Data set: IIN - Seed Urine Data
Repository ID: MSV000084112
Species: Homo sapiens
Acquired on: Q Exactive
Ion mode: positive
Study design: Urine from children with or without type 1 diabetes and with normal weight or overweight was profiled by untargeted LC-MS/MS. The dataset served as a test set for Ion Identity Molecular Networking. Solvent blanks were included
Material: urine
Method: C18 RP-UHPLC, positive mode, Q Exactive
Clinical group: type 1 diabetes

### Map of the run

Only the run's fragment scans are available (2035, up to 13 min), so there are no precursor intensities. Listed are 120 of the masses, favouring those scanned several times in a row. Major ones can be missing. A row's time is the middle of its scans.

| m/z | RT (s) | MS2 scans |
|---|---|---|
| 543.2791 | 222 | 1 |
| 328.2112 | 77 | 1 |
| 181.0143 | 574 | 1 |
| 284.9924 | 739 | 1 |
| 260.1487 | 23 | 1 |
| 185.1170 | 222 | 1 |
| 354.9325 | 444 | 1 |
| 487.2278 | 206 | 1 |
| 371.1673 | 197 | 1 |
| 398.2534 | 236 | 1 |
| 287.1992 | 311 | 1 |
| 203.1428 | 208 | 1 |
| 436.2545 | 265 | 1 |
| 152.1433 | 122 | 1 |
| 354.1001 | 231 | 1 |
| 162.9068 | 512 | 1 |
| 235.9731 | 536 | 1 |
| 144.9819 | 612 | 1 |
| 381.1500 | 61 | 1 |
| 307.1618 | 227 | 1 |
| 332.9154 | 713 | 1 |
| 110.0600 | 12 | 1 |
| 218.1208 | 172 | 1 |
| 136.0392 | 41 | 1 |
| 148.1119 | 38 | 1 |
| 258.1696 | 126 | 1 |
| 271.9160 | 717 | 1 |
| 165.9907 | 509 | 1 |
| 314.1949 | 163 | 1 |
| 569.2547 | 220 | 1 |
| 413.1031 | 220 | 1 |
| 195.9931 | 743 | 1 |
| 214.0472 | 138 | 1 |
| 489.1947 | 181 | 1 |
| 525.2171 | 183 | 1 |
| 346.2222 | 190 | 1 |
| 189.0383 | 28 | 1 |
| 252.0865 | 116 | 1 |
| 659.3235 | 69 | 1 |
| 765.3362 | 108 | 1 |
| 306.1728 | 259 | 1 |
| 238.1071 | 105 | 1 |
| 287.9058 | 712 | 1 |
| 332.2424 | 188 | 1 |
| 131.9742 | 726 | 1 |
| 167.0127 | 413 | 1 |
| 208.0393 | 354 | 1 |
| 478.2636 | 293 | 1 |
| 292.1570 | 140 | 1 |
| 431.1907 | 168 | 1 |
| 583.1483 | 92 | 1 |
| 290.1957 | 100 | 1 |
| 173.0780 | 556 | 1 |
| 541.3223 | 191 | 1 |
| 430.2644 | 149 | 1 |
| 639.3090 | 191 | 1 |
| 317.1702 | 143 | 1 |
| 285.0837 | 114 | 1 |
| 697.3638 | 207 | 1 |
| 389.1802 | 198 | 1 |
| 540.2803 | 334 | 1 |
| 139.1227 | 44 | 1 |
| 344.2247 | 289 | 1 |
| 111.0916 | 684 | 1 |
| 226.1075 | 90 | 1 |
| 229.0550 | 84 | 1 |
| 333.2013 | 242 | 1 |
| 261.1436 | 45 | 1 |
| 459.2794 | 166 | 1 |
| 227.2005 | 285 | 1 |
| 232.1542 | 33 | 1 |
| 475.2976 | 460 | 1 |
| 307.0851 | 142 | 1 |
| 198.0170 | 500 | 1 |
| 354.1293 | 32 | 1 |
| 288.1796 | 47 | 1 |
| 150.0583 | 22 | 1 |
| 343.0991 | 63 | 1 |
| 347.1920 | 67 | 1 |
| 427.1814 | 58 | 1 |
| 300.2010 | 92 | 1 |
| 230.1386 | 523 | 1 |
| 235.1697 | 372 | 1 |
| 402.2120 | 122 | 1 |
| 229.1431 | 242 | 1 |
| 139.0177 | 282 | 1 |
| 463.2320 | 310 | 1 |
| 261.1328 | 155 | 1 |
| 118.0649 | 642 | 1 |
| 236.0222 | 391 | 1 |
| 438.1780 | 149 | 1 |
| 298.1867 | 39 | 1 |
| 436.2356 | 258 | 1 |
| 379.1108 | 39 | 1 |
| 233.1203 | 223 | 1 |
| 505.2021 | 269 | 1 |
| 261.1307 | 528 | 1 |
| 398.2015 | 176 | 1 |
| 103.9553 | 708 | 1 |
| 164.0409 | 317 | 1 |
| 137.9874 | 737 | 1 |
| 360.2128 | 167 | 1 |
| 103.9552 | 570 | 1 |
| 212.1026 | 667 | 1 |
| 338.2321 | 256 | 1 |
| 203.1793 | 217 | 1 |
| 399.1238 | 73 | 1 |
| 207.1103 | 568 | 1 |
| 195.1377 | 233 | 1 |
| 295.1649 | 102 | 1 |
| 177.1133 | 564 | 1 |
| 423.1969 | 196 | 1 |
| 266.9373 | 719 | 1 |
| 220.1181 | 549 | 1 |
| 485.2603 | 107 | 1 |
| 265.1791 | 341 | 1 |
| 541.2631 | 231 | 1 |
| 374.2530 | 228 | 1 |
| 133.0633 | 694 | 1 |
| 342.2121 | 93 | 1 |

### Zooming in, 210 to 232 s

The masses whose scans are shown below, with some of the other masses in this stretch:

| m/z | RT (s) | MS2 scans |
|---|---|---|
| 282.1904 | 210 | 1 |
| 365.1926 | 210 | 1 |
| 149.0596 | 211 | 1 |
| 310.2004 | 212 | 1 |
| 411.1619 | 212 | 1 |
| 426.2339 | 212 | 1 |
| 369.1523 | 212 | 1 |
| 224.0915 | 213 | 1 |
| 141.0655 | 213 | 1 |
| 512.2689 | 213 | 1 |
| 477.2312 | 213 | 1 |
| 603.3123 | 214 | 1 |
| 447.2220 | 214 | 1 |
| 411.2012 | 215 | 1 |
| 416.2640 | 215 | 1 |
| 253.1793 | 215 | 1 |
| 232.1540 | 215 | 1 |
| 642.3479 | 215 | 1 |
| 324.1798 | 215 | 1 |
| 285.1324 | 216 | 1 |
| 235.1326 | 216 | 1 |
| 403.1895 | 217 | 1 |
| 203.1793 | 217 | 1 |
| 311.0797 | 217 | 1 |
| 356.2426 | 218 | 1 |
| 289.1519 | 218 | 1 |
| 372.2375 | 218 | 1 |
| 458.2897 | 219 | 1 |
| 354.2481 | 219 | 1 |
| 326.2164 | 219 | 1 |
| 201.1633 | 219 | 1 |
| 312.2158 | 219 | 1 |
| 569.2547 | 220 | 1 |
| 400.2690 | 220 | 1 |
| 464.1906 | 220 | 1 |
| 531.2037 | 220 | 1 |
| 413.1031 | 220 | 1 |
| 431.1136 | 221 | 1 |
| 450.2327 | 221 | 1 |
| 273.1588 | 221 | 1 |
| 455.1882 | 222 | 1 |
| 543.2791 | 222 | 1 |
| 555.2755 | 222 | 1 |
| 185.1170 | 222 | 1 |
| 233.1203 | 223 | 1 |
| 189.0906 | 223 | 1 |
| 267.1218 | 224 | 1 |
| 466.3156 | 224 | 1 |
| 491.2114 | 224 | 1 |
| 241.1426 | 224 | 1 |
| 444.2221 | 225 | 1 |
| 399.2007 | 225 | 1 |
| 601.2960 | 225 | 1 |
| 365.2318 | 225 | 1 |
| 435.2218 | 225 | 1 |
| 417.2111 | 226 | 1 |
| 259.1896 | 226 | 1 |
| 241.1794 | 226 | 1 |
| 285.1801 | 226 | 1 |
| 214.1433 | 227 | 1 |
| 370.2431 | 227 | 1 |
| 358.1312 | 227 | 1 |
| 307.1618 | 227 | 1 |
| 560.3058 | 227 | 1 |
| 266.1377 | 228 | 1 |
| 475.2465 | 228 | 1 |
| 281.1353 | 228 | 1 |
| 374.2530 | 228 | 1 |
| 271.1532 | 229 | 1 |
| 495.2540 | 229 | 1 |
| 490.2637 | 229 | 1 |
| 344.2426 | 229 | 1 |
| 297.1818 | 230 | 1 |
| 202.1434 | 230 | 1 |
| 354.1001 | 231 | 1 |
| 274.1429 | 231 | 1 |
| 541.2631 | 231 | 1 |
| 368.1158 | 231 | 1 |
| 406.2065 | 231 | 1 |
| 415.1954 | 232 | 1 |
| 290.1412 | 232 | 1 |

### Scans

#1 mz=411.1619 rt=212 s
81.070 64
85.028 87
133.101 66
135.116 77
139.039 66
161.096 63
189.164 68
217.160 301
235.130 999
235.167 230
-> Ion C18H28NaO9+, likely [M+Na]+ of C18H28O9; structure open. Estimated probability 0.89.
Assigned peaks: 81.070 C6H9+; 85.028 C4H5O2+; 133.101 C10H13+; 135.116 C10H15+; 139.039 C7H7O3+; 161.096 C11H13O+; 189.164 C14H21+; 235.130 C12H20NaO3+ (C6H8O6 lost); 235.167 C13H24NaO2+ (C5H4O7 lost)

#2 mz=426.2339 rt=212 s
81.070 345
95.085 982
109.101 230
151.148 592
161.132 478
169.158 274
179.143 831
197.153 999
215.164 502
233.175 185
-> Ion C18H36NO10+, likely [M+NH4]+ of C18H32O10; structure open. Estimated probability 0.99. Likely class: Fatty Acyls.
Assigned peaks: 81.070 C6H9+; 95.085 C7H11+; 109.101 C8H13+; 151.148 C11H19+; 161.132 C12H17+; 169.158 C11H21O+; 179.143 C12H19O+; 197.153 C12H21O2+; 215.164 C12H23O3+; 233.175 C12H25O4+ (C6H11NO6 lost)

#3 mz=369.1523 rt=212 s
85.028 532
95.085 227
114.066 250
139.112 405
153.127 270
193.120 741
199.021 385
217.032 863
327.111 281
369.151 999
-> Ion C16H26NaO8+, likely [M+Na]+ of C16H26O8; structure open. Estimated probability 0.89.
Assigned peaks: 85.028 C4H5O2+; 95.085 C7H11+; 139.112 C9H15O+; 153.127 C10H17O+; 193.120 C10H18NaO2+ (C6H8O6 lost); 199.021 C6H8NaO6+ (C10H18O2 lost); 217.032 C6H10NaO7+ (C10H16O lost); 369.151 precursor

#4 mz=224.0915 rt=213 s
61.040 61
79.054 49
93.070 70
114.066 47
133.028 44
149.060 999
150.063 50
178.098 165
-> Ion formula C11H14NO4+; adduct and structure open. Estimated probability 0.93.
Assigned peaks: 79.054 C6H7+ (C5H7NO4 lost); 93.070 C7H9+ (C4H5NO4 lost); 133.028 C8H5O2+ (C3H9NO2 lost); 149.060 C9H9O2+ (C2H5NO2 lost)

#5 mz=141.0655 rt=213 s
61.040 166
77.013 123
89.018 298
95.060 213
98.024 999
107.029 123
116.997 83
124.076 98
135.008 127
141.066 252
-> Ion C6H9N2O2+, likely [M+H]+ of C6H8N2O2; structure open. Estimated probability 0.73.
Assigned peaks: 77.013 C4HN2+; 95.060 C5H7N2+ (CH2O2 lost); 98.024 C4H4NO2+ (C2H5N lost); 141.066 precursor

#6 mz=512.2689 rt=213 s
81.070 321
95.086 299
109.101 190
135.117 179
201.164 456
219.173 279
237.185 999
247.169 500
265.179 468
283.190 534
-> Ion C22H42NO12+, likely [M+NH4]+ of C22H38O12; structure open. A better scan would help confirm this. Estimated probability 0.86.
Assigned peaks: 81.070 C6H9+; 95.086 C7H11+; 109.101 C8H13+; 135.117 C10H15+; 201.164 C15H21+; 219.173 C15H23O+; 237.185 C15H25O2+; 247.169 C16H23O2+; 265.179 C16H25O3+; 283.190 C16H27O4+

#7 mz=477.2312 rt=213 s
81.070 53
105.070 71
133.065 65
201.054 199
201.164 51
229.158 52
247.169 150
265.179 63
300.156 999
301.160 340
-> Low-mass fragments fit 105.070 C8H9+, 81.070 C6H9+. No formula scored well. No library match.

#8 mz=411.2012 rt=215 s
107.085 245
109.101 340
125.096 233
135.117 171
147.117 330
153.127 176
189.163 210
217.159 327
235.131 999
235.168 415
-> Tentative composition C21H31O8+. Estimated probability 0.56.
Assigned peaks: 107.085 C8H11+; 109.101 C8H13+; 125.096 C8H13O+; 135.117 C10H15+; 147.117 C11H15+; 153.127 C10H17O+; 189.163 C14H21+; 217.159 C15H21O+ (C6H10O7 lost)

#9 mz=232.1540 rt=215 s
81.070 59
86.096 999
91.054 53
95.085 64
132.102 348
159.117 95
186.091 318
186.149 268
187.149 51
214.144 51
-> Ion formula C11H22NO4+; adduct and structure open. Estimated probability 1.00. Likely class: Carboxylic acids and derivatives.
Assigned peaks: 81.070 C6H9+ (C5H13NO4 lost); 86.096 C5H12N+ (C6H10O4 lost); 91.054 C7H7+; 95.085 C7H11+ (C4H11NO4 lost); 132.102 C6H14NO2+ (C5H8O2 lost); 186.149 C10H20NO2+ (CH2O2 lost); 214.144 C11H20NO3+ (H2O lost)

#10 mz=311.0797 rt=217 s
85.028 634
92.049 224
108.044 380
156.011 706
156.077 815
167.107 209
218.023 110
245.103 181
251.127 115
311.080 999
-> Level 3: C12H14N4O4S | [M+H]+ | Sulfadimethoxine or isomer | COc1cc(NS(=O)(=O)c2ccc(N)cc2)nc(OC)n1 Could also be Sulfadoxine (COc1ncnc(NS(=O)(=O)c2ccc(N)cc2)c1OC). Compound class: Benzene and substituted derivatives.
Assigned peaks: 92.049 C6H6N+; 108.044 C6H6NO+; 156.011 C6H6NO2S+ (C6H9N3O2 lost); 156.077 C6H10N3O2+ (C6H5NO2S lost); 218.023 C6H8N3O4S+ (C6H7N lost); 245.103 C12H13N4O2+ (H2O2S lost); 311.080 precursor

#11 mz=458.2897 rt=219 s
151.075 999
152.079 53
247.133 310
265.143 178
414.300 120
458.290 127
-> Tentative composition C27H40NO5+. Estimated probability 0.58.
Assigned peaks: 151.075 C9H11O2+; 247.133 C15H19O3+; 265.143 C15H21O4+ (C12H19NO lost); 414.300 C26H40NO3+ (CO2 lost); 458.290 precursor

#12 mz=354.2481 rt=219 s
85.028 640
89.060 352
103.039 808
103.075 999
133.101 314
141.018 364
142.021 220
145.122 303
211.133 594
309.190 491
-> Tentative composition C16H36NO7+. Estimated probability 0.57.
Assigned peaks: 85.028 C4H5O2+; 89.060 C4H9O2+; 103.039 C4H7O3+; 103.075 C5H11O2+; 133.101 C10H13+; 141.018 C6H5O4+; 145.122 C8H17O2+; 309.190 C14H29O7+ (C2H7N lost)

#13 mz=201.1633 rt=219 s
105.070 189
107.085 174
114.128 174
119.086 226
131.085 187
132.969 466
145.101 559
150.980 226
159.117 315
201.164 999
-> Ion formula C15H21+; adduct and structure open. Estimated probability 0.98.
Assigned peaks: 105.070 C8H9+ (C7H12 lost); 107.085 C8H11+ (C7H10 lost); 119.086 C9H11+ (C6H10 lost); 131.085 C10H11+ (C5H10 lost); 145.101 C11H13+ (C4H8 lost); 159.117 C12H15+ (C3H6 lost); 201.164 precursor

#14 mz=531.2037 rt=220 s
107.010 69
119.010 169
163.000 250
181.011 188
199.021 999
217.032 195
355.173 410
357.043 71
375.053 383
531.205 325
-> Ion C22H36NaO13+, likely [M+Na]+ of C22H36O13; structure open. Estimated probability 0.99.
Assigned peaks: 107.010 C4H4NaO2+; 119.010 C5H4NaO2+; 163.000 C6H4NaO4+; 181.011 C6H6NaO5+; 199.021 C6H8NaO6+; 217.032 C6H10NaO7+; 355.173 C16H28NaO7+ (C6H8O6 lost); 357.043 C12H14NaO11+ (C10H22O2 lost); 375.053 C12H16NaO12+ (C10H20O lost); 531.205 precursor

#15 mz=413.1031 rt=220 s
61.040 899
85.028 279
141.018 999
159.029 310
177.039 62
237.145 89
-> Ranked ion formulas (unconfirmed): C13H21N2O13+ 0.80. If right, neutral C13H20N2O13, [M+H]+. Assuming C13H21N2O13+: assigned ions: 177.039 C6H9O6+, 159.029 C6H7O5+, 141.018 C6H5O4+, 85.028 C4H5O2+. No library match.

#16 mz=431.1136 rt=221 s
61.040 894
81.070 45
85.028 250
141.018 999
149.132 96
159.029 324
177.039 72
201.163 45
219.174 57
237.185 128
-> Low-mass fragments fit 159.029 C6H7O5+, 149.132 C11H17+, 141.018 C6H5O4+, 85.028 C4H5O2+. No formula scored well. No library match.

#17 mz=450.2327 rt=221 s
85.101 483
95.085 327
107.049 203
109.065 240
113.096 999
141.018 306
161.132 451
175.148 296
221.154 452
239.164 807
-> Ion C20H36NO10+, likely [M+NH4]+ of C20H32O10; structure open. Estimated probability 0.93.
Assigned peaks: 85.101 C6H13+; 95.085 C7H11+; 107.049 C7H7O+; 109.065 C7H9O+; 113.096 C7H13O+; 141.018 C6H5O4+; 161.132 C12H17+; 175.148 C13H19+; 221.154 C14H21O2+; 239.164 C14H23O3+

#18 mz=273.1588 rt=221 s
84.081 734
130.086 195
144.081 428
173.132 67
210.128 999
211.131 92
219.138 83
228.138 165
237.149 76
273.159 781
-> Ion C16H21N2O2+, likely [M+H]+ of C16H20N2O2; structure open. Estimated probability 0.91. Likely class: Carboxylic acids and derivatives.
Assigned peaks: 84.081 C5H10N+ (C11H11NO2 lost); 130.086 C6H12NO2+ (C10H9N lost); 144.081 C10H10N+ (C6H11NO2 lost); 173.132 C13H17+ (C3H4N2O2 lost); 210.128 C15H16N+ (CH5NO2 lost); 219.138 C14H19O2+ (C2H2N2 lost); 228.138 C15H18NO+ (CH3NO lost); 273.159 precursor

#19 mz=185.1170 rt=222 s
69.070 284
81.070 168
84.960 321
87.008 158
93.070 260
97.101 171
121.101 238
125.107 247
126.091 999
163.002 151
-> Ion C10H17O3+, likely [M+H]+ of C10H16O3; structure open.

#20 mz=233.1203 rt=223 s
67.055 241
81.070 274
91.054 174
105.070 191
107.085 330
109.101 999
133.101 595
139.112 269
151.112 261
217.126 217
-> Tentative composition C11H21O3S+. This spectrum alone may not be enough to confirm it. Estimated probability 0.64.
Assigned peaks: 67.055 C5H7+ (C6H14O3S lost); 81.070 C6H9+ (C5H12O3S lost); 91.054 C7H7+; 105.070 C8H9+; 107.085 C8H11+; 109.101 C8H13+ (C3H8O3S lost); 133.101 C10H13+; 139.112 C9H15O+ (C2H6O2S lost); 151.112 C10H15O+

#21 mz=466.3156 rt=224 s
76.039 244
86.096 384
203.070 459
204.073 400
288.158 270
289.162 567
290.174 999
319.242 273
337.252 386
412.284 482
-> [M+H]+ of C26H43NO6; probably glycocholic acid, CC(CCC(=O)NCC(=O)O)C1CCC2C3C(O)CC4CC(O)CCC4(C)C3CC(O)C12C or a near isomer. A better scan would help confirm this. Estimated probability 0.81.
Possible structures for C26H43NO6 [M+H]+ (probability): glycocholic acid, CC(CCC(=O)NCC(=O)O)C1CCC2C3C(O)CC4CC(O)CCC4(C)C3CC(O)C12C (0.37); CC(CCC(=O)NCC(=O)O)C1CCC2C3(O)CCC4CC(O)CCC4(C)C3CC(O)C12C (0.07); glycohyocholic acid, CC(CCC(=O)NCC(=O)O)C1CCC2C3C(O)C(O)C4CC(O)CCC4(C)C3CCC12C (0.04); other (0.52)
Assigned peaks: 76.039 C2H6NO2+; 86.096 C5H12N+; 203.070 C12H11O3+; 290.174 C17H24NO3+ (C9H20O3 lost); 319.242 C24H31+; 337.252 C24H33O+; 412.284 C26H38NO3+ (3 H2O lost)

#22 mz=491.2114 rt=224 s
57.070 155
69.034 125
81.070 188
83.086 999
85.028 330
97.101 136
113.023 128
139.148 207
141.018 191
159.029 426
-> Tentative composition C22H35O12+. Estimated probability 0.80.
Assigned peaks: 57.070 C4H9+; 69.034 C4H5O+; 81.070 C6H9+; 83.086 C6H11+; 85.028 C4H5O2+; 97.101 C7H13+; 113.023 C5H5O3+; 139.148 C10H19+; 141.018 C6H5O4+; 159.029 C6H7O5+

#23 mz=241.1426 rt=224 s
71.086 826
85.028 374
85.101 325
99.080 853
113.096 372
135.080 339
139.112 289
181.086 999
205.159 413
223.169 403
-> Ion C13H21O4+, likely [M+H]+ of C13H20O4; structure open. A better scan would help confirm this. Estimated probability 0.73.
Assigned peaks: 71.086 C5H11+ (C8H10O4 lost); 85.028 C4H5O2+ (C9H16O2 lost); 85.101 C6H13+ (C7H8O4 lost); 99.080 C6H11O+ (C7H10O3 lost); 113.096 C7H13O+ (C6H8O3 lost); 135.080 C9H11O+ (C4H10O3 lost); 139.112 C9H15O+ (C4H6O3 lost); 181.086 C10H13O3+ (C3H8O lost)

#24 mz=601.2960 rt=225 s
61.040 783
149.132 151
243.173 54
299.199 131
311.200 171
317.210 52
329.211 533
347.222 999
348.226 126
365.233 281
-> Ranked ion formulas (unconfirmed): C28H45N2O12+ 0.54. If right, neutral C28H41NO12, [M+NH4]+. Assuming C28H45N2O12+: fragments: 365.233 C21H33O5+, 347.222 C21H31O4+, 329.211 C21H29O3+, 317.210 C20H29O3+, 311.200 C21H27O2+, 299.199 C20H27O2+, 243.173 C17H23O+, 149.132 C11H17+. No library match.

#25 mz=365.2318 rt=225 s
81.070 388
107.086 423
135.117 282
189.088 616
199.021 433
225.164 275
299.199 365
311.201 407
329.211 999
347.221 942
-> Tentatively Tetrahydrocortisone, CC12CCC(O)CC1CCC1C2C(=O)CC2(C)C1CCC2(O)C(=O)CO or a related isomer (C21H32O5, [M+H]+). Estimated probability 0.61. Likely class: Steroids and steroid derivatives.
Possible structures for C21H32O5 [M+H]+ (probability): Tetrahydrocortisone, CC12CCC(O)CC1CCC1C2C(=O)CC2(C)C1CCC2(O)C(=O)CO (0.41); 18-Hydroxy-11-dehydrotetrahydrocorticosterone, CC12CCC(O)CC1CCC1C2C(=O)CC2(CO)C(C(=O)CO)CCC12 (0.09); CC12C=CC(=O)CC1CCC1C2CCC2(C)C1C(O)CC2(O)C(O)CO (0.04); CC12C(=CC(=O)CC1O)CCC1C2CCC2(C)C1CCC2(O)C(O)CO (0.04); other (0.42)
Assigned peaks: 81.070 C6H9+; 107.086 C8H11+; 135.117 C10H15+; 299.199 C20H27O2+; 329.211 C21H29O3+ (2 H2O lost); 347.221 C21H31O4+ (H2O lost)

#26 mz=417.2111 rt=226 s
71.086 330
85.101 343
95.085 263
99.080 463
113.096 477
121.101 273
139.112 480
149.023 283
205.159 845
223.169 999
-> Ion C20H33O9+, likely [M+H]+ of C20H32O9; structure open. Estimated probability 0.79.
Assigned peaks: 71.086 C5H11+; 85.101 C6H13+; 95.085 C7H11+; 99.080 C6H11O+; 113.096 C7H13O+; 121.101 C9H13+; 139.112 C9H15O+; 149.023 C8H5O3+; 205.159 C14H21O+; 223.169 C14H23O2+ (C6H10O7 lost)

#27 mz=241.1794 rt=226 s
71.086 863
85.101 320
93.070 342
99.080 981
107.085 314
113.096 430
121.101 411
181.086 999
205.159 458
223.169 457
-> Ion formula C14H25O3+; adduct and structure open. Estimated probability 0.98.
Assigned peaks: 71.086 C5H11+ (C9H14O3 lost); 85.101 C6H13+ (C8H12O3 lost); 93.070 C7H9+ (C7H16O3 lost); 99.080 C6H11O+ (C8H14O2 lost); 107.085 C8H11+ (C6H14O3 lost); 113.096 C7H13O+ (C7H12O2 lost); 121.101 C9H13+ (C5H12O3 lost); 205.159 C14H21O+ (2 H2O lost); 223.169 C14H23O2+ (H2O lost)

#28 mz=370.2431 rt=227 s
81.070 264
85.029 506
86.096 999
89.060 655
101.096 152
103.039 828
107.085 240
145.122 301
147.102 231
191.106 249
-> Tentative composition C16H36NO8+. Estimated probability 0.57.
Assigned peaks: 81.070 C6H9+; 85.029 C4H5O2+; 86.096 C5H12N+; 89.060 C4H9O2+; 101.096 C6H13O+; 103.039 C4H7O3+; 107.085 C8H11+; 145.122 C8H17O2+; 147.102 C7H15O3+; 191.106 C12H15O2+

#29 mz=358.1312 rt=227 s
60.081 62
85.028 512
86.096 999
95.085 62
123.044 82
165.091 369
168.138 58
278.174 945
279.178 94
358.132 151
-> Tentatively Desmethyltetrahydropiperine sulfate, O=C(CCCCc1ccc(O)c(OS(=O)(=O)O)c1)N1CCCCC1 or a related isomer (C16H23NO6S, [M+H]+). Estimated probability 0.51.
Possible structures for C16H23NO6S [M+H]+ (probability): Desmethyltetrahydropiperine sulfate, O=C(CCCCc1ccc(O)c(OS(=O)(=O)O)c1)N1CCCCC1 (0.42); O=C(CCCCc1ccc(OS(=O)(=O)O)c(O)c1)N1CCCCC1 (in silico) (0.04); other (0.54)
Assigned peaks: 60.081 C3H10N+; 85.028 C4H5O2+; 86.096 C5H12N+; 95.085 C7H11+; 123.044 C7H7O2+; 165.091 C10H13O2+ (C6H11NO4S lost); 168.138 C10H18NO+ (C6H6O5S lost); 278.174 C16H24NO3+ (SO3 lost); 358.132 precursor

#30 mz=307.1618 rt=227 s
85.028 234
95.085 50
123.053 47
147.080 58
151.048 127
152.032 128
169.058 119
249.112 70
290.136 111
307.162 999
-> Ion C14H24N2NaO4+, likely [M+Na]+ of C14H24N2O4; structure open. Estimated probability 0.90. Likely class: Carboxylic acids and derivatives.
Assigned peaks: 85.028 C4H5O2+; 95.085 C7H11+; 123.053 C4H8N2NaO+ (C10H16O3 lost); 147.080 C10H11O+; 151.048 C5H8N2NaO2+ (C9H16O2 lost); 152.032 C5H7NNaO3+ (C9H17NO lost); 169.058 C5H10N2NaO3+ (C9H14O lost); 290.136 C14H21NNaO4+ (NH3 lost); 307.162 precursor

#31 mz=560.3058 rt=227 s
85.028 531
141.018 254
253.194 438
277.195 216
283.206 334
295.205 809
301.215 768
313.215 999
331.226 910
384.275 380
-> Ion formula C27H46NO11+; adduct and structure open. Estimated probability 0.92. Likely class: Steroids and steroid derivatives.
Assigned peaks: 85.028 C4H5O2+; 141.018 C6H5O4+; 253.194 C19H25+; 277.195 C21H25+; 283.206 C20H27O+; 295.205 C21H27O+; 301.215 C20H29O2+; 331.226 C21H31O3+; 384.275 C21H38NO5+ (C6H8O6 lost)

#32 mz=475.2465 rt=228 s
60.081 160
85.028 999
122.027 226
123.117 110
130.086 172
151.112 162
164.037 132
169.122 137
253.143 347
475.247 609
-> Ion C22H39N2O7S+, likely [M+H]+ of C22H38N2O7S; structure open. Estimated probability 0.79.
Possible structures for C22H38N2O7S [M+H]+ (probability): CCCCCC=CC(CC(=O)OC(CC(=O)[O-])C[N+](C)(C)C)SCC(NC(C)=O)C(=O)O (in silico) (0.15); other (0.85)
Assigned peaks: 60.081 C3H10N+; 85.028 C4H5O2+; 122.027 C3H8NO2S+; 123.117 C9H15+; 130.086 C6H12NO2+; 151.112 C10H15O+; 164.037 C5H10NO3S+; 169.122 C10H17O2+; 253.143 C14H21O4+; 475.247 precursor

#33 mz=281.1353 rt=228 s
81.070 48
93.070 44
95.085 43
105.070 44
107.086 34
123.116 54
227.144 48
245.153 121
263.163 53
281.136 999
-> Tentative composition C13H22NaO5+. Another ion of the same compound would help confirm this. Estimated probability 0.90.
Assigned peaks: 81.070 C6H9+; 93.070 C7H9+ (C6H13NaO5 lost); 95.085 C7H11+ (C6H11NaO5 lost); 105.070 C8H9+; 107.086 C8H11+ (C5H11NaO5 lost); 123.116 C9H15+ (C4H7NaO5 lost); 281.136 precursor

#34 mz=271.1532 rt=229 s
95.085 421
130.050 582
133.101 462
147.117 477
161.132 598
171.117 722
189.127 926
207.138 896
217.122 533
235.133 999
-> Mass differences fit 2 H2O to 235.133, 3 H2O to 217.122, CH2O2 + H2O to 207.138. Low-mass fragments fit 171.117 C13H15+, 161.132 C12H17+, 147.117 C11H15+, 133.101 C10H13+, 95.085 C7H11+. No formula scored well. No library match.

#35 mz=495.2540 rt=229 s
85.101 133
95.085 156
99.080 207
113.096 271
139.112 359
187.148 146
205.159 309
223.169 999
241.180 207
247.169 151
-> Ranked ion formulas (unconfirmed): C21H39N2O11+ 0.56; C33H35O4+ 0.08. If right, neutral C21H35NO11, [M+NH4]+. Assuming C21H39N2O11+: assigned product ions: 247.169 C16H23O2+, 241.180 C14H25O3+, 223.169 C14H23O2+, 205.159 C14H21O+, 187.148 C14H19+, 139.112 C9H15O+, 113.096 C7H13O+, 99.080 C6H11O+, 95.085 C7H11+, 85.101 C6H13+. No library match.

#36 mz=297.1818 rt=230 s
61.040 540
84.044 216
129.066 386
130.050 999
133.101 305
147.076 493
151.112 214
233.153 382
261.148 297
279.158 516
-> Tentative composition C15H25N2O4+. Estimated probability 0.77.
Assigned peaks: 84.044 C4H6NO+; 129.066 C5H9N2O2+ (C10H16O2 lost); 130.050 C5H8NO3+ (C10H17NO lost); 133.101 C10H13+ (C5H12N2O4 lost); 147.076 C5H11N2O3+ (C10H14O lost); 151.112 C10H15O+ (C5H10N2O3 lost)

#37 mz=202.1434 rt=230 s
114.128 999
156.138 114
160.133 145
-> Likely N-Acetylaminooctanoic acid, CCCCCCC(NC(C)=O)C(=O)O (C10H19NO3, [M+H]+). Estimated probability 0.73. Likely class: Carboxylic acids and derivatives.
Possible structures for C10H19NO3 [M+H]+ (probability): N-Acetylaminooctanoic acid, CCCCCCC(NC(C)=O)C(=O)O (0.73); other (0.27)
Assigned peaks: 114.128 C7H16N+ (C3H4O3 lost); 156.138 C9H18NO+ (CH2O2 lost); 160.133 C8H18NO2+ (C2H2O lost)

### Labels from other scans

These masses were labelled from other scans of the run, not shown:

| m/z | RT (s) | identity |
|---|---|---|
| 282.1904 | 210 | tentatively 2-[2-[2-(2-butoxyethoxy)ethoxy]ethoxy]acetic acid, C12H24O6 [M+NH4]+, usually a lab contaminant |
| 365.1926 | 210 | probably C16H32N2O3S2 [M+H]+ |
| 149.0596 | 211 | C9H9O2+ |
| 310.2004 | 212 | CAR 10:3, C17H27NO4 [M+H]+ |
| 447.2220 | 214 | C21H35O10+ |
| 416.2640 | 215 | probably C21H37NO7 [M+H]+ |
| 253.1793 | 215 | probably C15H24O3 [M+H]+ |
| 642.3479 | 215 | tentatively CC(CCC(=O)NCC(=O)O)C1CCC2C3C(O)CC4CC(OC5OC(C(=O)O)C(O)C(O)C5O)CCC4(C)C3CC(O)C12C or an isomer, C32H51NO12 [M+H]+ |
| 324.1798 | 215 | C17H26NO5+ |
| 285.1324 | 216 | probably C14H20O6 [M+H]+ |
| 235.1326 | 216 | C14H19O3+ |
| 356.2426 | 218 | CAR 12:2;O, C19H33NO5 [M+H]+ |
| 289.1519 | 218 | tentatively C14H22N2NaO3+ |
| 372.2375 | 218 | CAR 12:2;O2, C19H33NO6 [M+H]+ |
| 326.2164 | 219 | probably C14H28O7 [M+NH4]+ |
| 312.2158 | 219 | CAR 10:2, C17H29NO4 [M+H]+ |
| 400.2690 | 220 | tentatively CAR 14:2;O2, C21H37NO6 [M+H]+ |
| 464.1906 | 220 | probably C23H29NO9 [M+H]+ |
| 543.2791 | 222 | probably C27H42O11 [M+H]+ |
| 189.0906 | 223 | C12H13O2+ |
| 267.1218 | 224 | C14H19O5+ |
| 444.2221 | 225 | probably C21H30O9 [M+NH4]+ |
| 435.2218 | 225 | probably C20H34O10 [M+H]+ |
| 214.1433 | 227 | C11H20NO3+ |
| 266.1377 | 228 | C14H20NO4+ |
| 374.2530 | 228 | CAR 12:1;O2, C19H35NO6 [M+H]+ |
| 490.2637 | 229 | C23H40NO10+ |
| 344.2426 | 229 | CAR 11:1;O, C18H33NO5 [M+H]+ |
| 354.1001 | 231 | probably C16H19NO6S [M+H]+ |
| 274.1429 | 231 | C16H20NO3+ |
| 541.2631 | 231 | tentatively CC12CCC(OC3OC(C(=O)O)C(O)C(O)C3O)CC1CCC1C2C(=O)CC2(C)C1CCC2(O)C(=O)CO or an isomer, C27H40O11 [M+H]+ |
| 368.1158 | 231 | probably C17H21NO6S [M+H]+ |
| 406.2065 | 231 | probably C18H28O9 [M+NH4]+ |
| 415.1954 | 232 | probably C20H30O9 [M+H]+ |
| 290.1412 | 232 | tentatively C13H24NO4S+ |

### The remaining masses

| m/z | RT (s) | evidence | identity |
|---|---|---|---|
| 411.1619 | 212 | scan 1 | probably C18H28O9 [M+Na]+ |
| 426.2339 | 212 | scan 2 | probably C18H32O10 [M+NH4]+ |
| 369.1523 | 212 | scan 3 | probably C16H26O8 [M+Na]+ |
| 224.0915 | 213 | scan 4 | C11H14NO4+ |
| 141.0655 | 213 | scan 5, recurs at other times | probably C6H8N2O2 [M+H]+ (perhaps background, or a peak's tail) |
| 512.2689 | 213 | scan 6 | probably C22H38O12 [M+NH4]+ |
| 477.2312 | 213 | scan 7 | unknown |
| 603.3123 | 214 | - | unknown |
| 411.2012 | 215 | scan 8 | tentatively C21H31O8+ |
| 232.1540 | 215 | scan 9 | C11H22NO4+ |
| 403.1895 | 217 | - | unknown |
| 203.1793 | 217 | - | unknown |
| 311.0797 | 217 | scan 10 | tentatively Sulfadimethoxine or an isomer, C12H14N4O4S [M+H]+, often an added standard |
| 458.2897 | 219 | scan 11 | tentatively C27H40NO5+ |
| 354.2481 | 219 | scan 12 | tentatively C16H36NO7+ |
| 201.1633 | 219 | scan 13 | C15H21+ |
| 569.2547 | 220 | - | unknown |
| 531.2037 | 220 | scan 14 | probably C22H36O13 [M+Na]+ |
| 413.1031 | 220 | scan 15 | unknown |
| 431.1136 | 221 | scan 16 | unknown |
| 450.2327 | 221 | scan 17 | probably C20H32O10 [M+NH4]+ |
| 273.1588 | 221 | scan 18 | probably C16H20N2O2 [M+H]+ |
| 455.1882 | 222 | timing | probably [M+Na]+ of the molecule that gives 450.2327 (C20H32O10) |
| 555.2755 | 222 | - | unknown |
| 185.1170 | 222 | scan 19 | probably C10H16O3 [M+H]+ |
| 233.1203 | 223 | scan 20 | tentatively C11H21O3S+ |
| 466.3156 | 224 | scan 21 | likely glycocholic acid or an isomer, C26H43NO6 [M+H]+ |
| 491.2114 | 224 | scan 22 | tentatively C22H35O12+ |
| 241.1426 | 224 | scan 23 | probably C13H20O4 [M+H]+ |
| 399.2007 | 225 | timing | probably [M+H-2H2O]+ of the molecule that gives 435.2218 (C20H34O10) |
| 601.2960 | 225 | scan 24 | unknown |
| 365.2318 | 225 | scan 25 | tentatively Tetrahydrocortisone or an isomer, C21H32O5 [M+H]+ |
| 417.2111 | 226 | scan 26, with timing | probably [M+H-H2O]+ of the molecule that gives 435.2218 (C20H34O10) |
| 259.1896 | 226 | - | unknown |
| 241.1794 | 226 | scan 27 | C14H25O3+ |
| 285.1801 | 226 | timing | probably [M+H]+ of the molecule that gives 307.1618 (C14H24N2O4) |
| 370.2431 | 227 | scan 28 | tentatively C16H36NO8+ |
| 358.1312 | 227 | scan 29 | tentatively Desmethyltetrahydropiperine sulfate or an isomer, C16H23NO6S [M+H]+ |
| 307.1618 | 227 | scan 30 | probably C14H24N2O4 [M+Na]+ |
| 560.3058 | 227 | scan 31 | C27H46NO11+ |
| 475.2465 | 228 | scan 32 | probably C22H38N2O7S [M+H]+ |
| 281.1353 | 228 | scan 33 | tentatively C13H22NaO5+ |
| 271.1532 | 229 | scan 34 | unknown |
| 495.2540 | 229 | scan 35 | unknown |
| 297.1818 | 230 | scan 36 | tentatively C15H25N2O4+ |
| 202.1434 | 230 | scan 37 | likely N-Acetylaminooctanoic acid, C10H19NO3 [M+H]+ |

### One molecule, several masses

- At 221 s, 2 masses probably come from one molecule, C20H32O10: 450.2327 [M+NH4]+ and 455.1882 [M+Na]+.
- At 225 s, 3 masses probably come from one molecule, C20H34O10: 435.2218 [M+H]+, 417.2111 [M+H-H2O]+ and 399.2007 [M+H-2H2O]+.
- At 227 s, 2 masses probably come from one molecule, C14H24N2O4: 307.1618 [M+Na]+ and 285.1801 [M+H]+.